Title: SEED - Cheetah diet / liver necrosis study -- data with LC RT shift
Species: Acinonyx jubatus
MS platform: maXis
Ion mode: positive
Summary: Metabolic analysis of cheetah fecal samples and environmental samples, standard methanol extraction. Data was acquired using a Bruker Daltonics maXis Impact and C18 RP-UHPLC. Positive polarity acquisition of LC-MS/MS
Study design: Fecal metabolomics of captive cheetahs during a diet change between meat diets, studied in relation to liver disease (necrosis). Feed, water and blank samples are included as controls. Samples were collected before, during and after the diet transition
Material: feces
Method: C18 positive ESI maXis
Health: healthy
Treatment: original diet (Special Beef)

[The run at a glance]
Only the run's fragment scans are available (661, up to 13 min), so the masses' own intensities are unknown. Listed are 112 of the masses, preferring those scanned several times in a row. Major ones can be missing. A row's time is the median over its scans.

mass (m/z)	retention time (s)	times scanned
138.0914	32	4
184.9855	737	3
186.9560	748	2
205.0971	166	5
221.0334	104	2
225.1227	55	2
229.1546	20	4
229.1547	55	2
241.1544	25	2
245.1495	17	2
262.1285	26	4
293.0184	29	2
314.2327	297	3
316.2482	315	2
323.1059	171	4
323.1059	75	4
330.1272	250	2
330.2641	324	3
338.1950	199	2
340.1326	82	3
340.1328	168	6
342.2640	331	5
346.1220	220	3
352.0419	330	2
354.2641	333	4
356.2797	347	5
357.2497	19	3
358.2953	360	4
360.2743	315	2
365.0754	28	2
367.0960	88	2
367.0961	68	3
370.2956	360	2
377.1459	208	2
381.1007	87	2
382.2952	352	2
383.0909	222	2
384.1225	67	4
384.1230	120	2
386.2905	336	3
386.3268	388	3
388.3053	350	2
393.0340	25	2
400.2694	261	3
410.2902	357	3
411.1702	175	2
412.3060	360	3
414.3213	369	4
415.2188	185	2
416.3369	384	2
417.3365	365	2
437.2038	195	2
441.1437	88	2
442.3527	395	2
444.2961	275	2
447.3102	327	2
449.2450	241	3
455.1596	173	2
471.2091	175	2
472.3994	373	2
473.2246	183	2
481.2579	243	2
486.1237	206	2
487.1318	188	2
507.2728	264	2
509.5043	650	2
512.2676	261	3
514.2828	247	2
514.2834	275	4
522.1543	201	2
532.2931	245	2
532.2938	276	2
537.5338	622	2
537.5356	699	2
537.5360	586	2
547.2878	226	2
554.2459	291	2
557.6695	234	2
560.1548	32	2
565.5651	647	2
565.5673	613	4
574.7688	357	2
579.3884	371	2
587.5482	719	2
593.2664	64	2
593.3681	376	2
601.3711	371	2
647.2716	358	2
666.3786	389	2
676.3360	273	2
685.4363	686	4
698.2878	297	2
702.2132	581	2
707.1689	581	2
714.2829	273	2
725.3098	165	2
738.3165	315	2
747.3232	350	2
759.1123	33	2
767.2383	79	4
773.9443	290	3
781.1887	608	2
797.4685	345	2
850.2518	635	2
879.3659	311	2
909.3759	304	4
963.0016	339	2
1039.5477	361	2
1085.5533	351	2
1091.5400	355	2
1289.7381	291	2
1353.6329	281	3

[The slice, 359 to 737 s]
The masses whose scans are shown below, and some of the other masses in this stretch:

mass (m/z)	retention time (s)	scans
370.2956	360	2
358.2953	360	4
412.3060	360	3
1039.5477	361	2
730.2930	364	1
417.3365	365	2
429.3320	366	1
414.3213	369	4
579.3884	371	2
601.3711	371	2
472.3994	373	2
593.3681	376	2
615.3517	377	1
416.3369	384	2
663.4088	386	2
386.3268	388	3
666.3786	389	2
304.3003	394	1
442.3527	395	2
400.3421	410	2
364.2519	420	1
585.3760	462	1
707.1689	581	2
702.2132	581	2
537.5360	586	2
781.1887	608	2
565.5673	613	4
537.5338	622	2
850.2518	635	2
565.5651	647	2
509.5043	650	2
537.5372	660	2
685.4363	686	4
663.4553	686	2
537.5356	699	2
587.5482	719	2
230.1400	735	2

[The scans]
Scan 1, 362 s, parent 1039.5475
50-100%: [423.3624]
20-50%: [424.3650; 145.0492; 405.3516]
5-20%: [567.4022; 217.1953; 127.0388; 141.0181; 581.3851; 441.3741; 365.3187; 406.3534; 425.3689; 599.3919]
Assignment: [M+H]+ of C53H82O20; probably 3-Rha(1-2)Ara(1-2)GluA-22-DDMP Soyasaponenol B (NMR), CC1=C(O)C(=O)CC(OC2CC(C)(C)CC3C4=CCC5C6(C)CCC(OC7OC(C(=O)O)C(O)C(O)C7OC7OCC(O)C(O)C7OC7OC(C)C(O)C(O)C7O)C(C)(CO)C6CCC5(C)C4(C)CCC23C)O1 or a near isomer. Class: Organooxygen compounds.
Peak assignments: 127.0388 C6H7O3+; 141.0181 C6H5O4+; 145.0492 C6H9O4+; 217.1953 C16H25+; 405.3516 C30H45+; 423.3624 C30H47O+; 441.3741 C30H49O2+; 581.3851 C36H53O6+

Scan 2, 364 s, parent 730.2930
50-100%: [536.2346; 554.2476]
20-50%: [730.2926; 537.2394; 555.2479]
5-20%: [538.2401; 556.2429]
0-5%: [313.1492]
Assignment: Candidate ion formulas, none certain: C37H45N3NaO11+ 0.25.

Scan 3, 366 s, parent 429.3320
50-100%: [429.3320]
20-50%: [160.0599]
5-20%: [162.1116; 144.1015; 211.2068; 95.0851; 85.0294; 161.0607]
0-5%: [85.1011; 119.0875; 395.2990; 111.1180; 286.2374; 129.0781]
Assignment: Ion C23H45N2O5+, likely [M+H]+ of C23H44N2O5; structure open. This scan alone may not settle the call.
Possible structures for C23H44N2O5 [M+H]+ (probability): 18% CCCCCCCCCCCCCC(=O)NCC(=O)OC(CC(=O)[O-])C[N+](C)(C)C (in silico); 82% other
Peak assignments: 85.1011 C6H13+; 95.0851 C7H11+; 144.1015 C7H14NO2+; 160.0599 C6H10NO4+; 162.1116 C7H16NO3+; 286.2374 C16H32NO3+; 429.3320 precursor

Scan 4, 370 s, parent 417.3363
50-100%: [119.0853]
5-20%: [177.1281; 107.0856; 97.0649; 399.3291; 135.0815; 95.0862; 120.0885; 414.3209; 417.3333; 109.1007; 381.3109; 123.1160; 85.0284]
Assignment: Composition C27H45O3+; not identified further. This scan alone may not settle the call.
Possible structures for C27H44O3 [M+H]+ (probability): 4% CC(C(O)CCC(C)(C)O)C1CCC2C3CC=C4CC(=O)CCC4(C)C3CCC12C; 4% 7alpha,25-dihydroxy-4-cholesten-3-one, CC(CCCC(C)(C)O)C1CCC2C3C(O)CC4=CC(=O)CCC4(C)C3CCC12C; 4% 7alpha,24-dihydroxycholest-4-en-3-one, CC(C)C(O)CCC(C)C1CCC2C3C(O)CC4=CC(=O)CCC4(C)C3CCC12C; 3% CC(C)CCCC(C)(O)C1CCC2C3CC(O)C4=CC(=O)CCC4(C)C3CCC21C; 85% other
Peak assignments: 85.0284 C4H5O2+; 95.0862 C7H11+; 97.0649 C6H9O+; 107.0856 C8H11+; 109.1007 C8H13+; 119.0853 C9H11+; 123.1160 C9H15+; 177.1281 C12H17O+; 417.3333 precursor

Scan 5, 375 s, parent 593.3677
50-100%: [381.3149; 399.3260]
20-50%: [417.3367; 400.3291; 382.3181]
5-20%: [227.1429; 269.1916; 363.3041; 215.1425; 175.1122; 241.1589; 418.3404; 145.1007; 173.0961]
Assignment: Ion C33H53O9+, likely [M+H]+ of C33H52O9; structure open.
Peak assignments: 145.1007 C11H13+; 173.0961 C12H13O+; 175.1122 C12H15O+; 215.1425 C15H19O+; 227.1429 C16H19O+; 241.1589 C17H21O+; 363.3041 C27H39+; 381.3149 C27H41O+; 399.3260 C27H43O2+; 417.3367 C27H45O3+

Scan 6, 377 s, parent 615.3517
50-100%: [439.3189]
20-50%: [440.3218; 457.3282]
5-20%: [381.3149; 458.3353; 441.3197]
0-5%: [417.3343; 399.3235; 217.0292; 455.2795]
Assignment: Comes out with scan 5, and together they fit one molecule, C33H52O9, as [M+H]+ there and [M+Na]+ here. So this ion is probably C33H52NaO9+.
Possible structures for C33H52O9 [M+Na]+ (probability): 18% C=C1CCC(O)CC1=CC=C1CCCC2(C)C1CCC2C(C)CCC(OC1OC(C(=O)O)C(O)C(O)C1O)C(C)(C)O; 82% other
Peak assignments: 381.3149 C27H41O+; 399.3235 C25H44NaO2+; 417.3343 C25H46NaO3+; 439.3189 C27H44NaO3+; 455.2795 C28H39O5+; 457.3282 C27H46NaO4+

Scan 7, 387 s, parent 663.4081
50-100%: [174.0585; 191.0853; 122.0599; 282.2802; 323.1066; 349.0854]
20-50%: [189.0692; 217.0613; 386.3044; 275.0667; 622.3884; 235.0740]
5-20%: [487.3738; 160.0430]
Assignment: Ion formula probably C35H60NaO10+. This scan alone may not settle the call.

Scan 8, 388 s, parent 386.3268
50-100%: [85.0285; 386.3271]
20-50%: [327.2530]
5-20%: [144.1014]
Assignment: CAR 15:0, C22H43NO4, [M+H]+; acylcarnitine by its class-specific fragments.
Peak assignments: 85.0285 C4H5O2+; 144.1014 C7H14NO2+; 327.2530 C19H35O4+; 386.3271 precursor

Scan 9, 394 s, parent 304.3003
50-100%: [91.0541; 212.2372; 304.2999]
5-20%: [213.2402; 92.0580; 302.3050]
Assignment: Benzododecinium, CCCCCCCCCCCC[N+](C)(C)Cc1ccccc1 or a close isomer (C21H38N, [M]+). Class: Benzene and substituted derivatives.
Peak assignments: 91.0541 C7H7+; 212.2372 C14H30N+; 304.2999 precursor

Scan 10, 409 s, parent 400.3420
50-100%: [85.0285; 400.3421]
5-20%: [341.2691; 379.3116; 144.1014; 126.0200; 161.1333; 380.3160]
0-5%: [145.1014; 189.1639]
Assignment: acylcarnitine; CAR 16:0; C23H45NO4; [M+H]+.
Peak assignments: 85.0285 C4H5O2+; 144.1014 C7H14NO2+; 145.1014 C11H13+; 161.1333 C12H17+; 189.1639 C14H21+; 341.2691 C20H37O4+; 400.3421 precursor

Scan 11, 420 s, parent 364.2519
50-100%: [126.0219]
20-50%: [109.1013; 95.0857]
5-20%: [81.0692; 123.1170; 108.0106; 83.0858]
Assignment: Neutral formula C18H37NO4S ([M+H]+); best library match Tau-C16:0, SMILES CCCCCCCCCCCCCCCC(=O)NCCS(=O)(=O)O. Branching and double-bond position are not determined by this spectrum. Belongs to Lipids and lipid-like molecules / Fatty Acyls.
Peak assignments: 81.0692 C6H9+; 83.0858 C6H11+; 95.0857 C7H11+; 108.0106 C2H6NO2S+; 109.1013 C8H13+; 123.1170 C9H15+; 126.0219 C2H8NO3S+

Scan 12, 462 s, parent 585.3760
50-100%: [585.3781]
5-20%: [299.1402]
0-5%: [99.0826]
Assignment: Ion C33H54NaO7+, likely [M+Na]+ of C33H54O7; structure open. Class: Steroids and steroid derivatives. Another ion of the same compound would help confirm this.

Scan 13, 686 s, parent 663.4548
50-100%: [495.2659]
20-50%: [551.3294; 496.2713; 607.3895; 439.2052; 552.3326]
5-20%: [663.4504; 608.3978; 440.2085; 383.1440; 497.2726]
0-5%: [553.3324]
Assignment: Tris(2,4-di-tert-butylphenyl)phosphate, C42H63O4P, [M+H]+, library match (level 2). SMILES c1cc(OP(=O)(Oc2ccc(C(C)(C)C)cc2C(C)(C)C)Oc2ccc(C(C)(C)C)cc2C(C)(C)C)c(C(C)(C)C)cc1C(C)(C)C. (Organic acids and derivatives > Organic phosphoric acids and derivatives).
Peak assignments: 495.2659 C30H40O4P+; 551.3294 C34H48O4P+; 607.3895 C38H56O4P+; 608.3978 C38H57O4P+•; 663.4504 precursor

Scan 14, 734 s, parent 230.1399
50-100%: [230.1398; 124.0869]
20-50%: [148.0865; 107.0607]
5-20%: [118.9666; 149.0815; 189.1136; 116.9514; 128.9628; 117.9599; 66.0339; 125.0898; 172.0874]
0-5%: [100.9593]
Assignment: Composition C12H16N5+; not identified further. Class: Diazines.
Peak assignments: 66.0339 C4H4N+; 107.0607 C6H7N2+; 124.0869 C6H10N3+; 148.0865 C8H10N3+; 149.0815 C7H9N4+; 172.0874 C10H10N3+; 189.1136 C10H13N4+; 230.1398 precursor

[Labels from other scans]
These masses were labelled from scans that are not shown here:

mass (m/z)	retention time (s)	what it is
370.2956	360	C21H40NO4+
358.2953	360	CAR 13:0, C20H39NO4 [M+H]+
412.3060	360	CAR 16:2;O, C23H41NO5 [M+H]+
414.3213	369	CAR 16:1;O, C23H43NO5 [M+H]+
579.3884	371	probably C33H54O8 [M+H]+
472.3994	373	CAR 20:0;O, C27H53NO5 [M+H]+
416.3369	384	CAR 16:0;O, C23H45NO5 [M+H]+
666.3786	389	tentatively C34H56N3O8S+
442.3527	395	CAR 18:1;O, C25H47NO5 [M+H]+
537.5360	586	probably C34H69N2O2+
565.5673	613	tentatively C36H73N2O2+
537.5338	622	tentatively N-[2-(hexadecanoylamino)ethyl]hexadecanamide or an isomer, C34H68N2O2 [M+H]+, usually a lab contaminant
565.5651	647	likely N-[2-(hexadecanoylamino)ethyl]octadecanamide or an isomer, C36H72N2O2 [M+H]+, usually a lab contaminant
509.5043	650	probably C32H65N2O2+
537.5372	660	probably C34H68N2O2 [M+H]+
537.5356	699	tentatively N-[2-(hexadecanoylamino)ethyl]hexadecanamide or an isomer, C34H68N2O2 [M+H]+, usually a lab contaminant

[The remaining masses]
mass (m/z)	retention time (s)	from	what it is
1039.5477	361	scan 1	likely 3-Rha(1-2)Ara(1-2)GluA-22-DDMP Soyasaponenol B (NMR) or an isomer, C53H82O20 [M+H]+
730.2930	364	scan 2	unknown
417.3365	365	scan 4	probably C27H45O3+
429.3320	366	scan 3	probably C23H44N2O5 [M+H]+
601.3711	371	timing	probably [M+Na]+ of the molecule that gives 579.3884 (C33H54O8)
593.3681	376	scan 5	probably C33H52O9 [M+H]+
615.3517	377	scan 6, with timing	probably [M+Na]+ of the molecule that gives 593.3681 (C33H52O9)
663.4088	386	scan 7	tentatively C35H60NaO10+
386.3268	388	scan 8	CAR 15:0, C22H43NO4 [M+H]+
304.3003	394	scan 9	Benzododecinium or an isomer, C21H38N [M]+, usually a lab contaminant
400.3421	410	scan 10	CAR 16:0, C23H45NO4 [M+H]+
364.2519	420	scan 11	putatively Tau-C16:0 or an isomer, C18H37NO4S [M+H]+
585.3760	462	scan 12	probably C33H54O7 [M+Na]+
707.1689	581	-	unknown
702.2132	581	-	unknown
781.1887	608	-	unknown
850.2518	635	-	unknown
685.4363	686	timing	probably [M+Na]+ of the molecule that gives 663.4553 (putatively Tris(2,4-di-tert-butylphenyl)phosphate), usually a lab contaminant
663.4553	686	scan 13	putatively Tris(2,4-di-tert-butylphenyl)phosphate, C42H63O4P [M+H]+, usually a lab contaminant
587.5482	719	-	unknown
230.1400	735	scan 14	C12H16N5+

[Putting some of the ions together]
- At 371 s, 2 masses probably come from one molecule, C33H54O8: 579.3884 [M+H]+ and 601.3711 [M+Na]+.
- At 376 s, 2 masses probably come from one molecule, C33H52O9: 593.3681 [M+H]+ and 615.3517 [M+Na]+.
- At 686 s, 2 masses probably come from one molecule, putatively Tris(2,4-di-tert-butylphenyl)phosphate (C42H63O4P), usually a lab contaminant: 663.4553 [M+H]+ and 685.4363 [M+Na]+.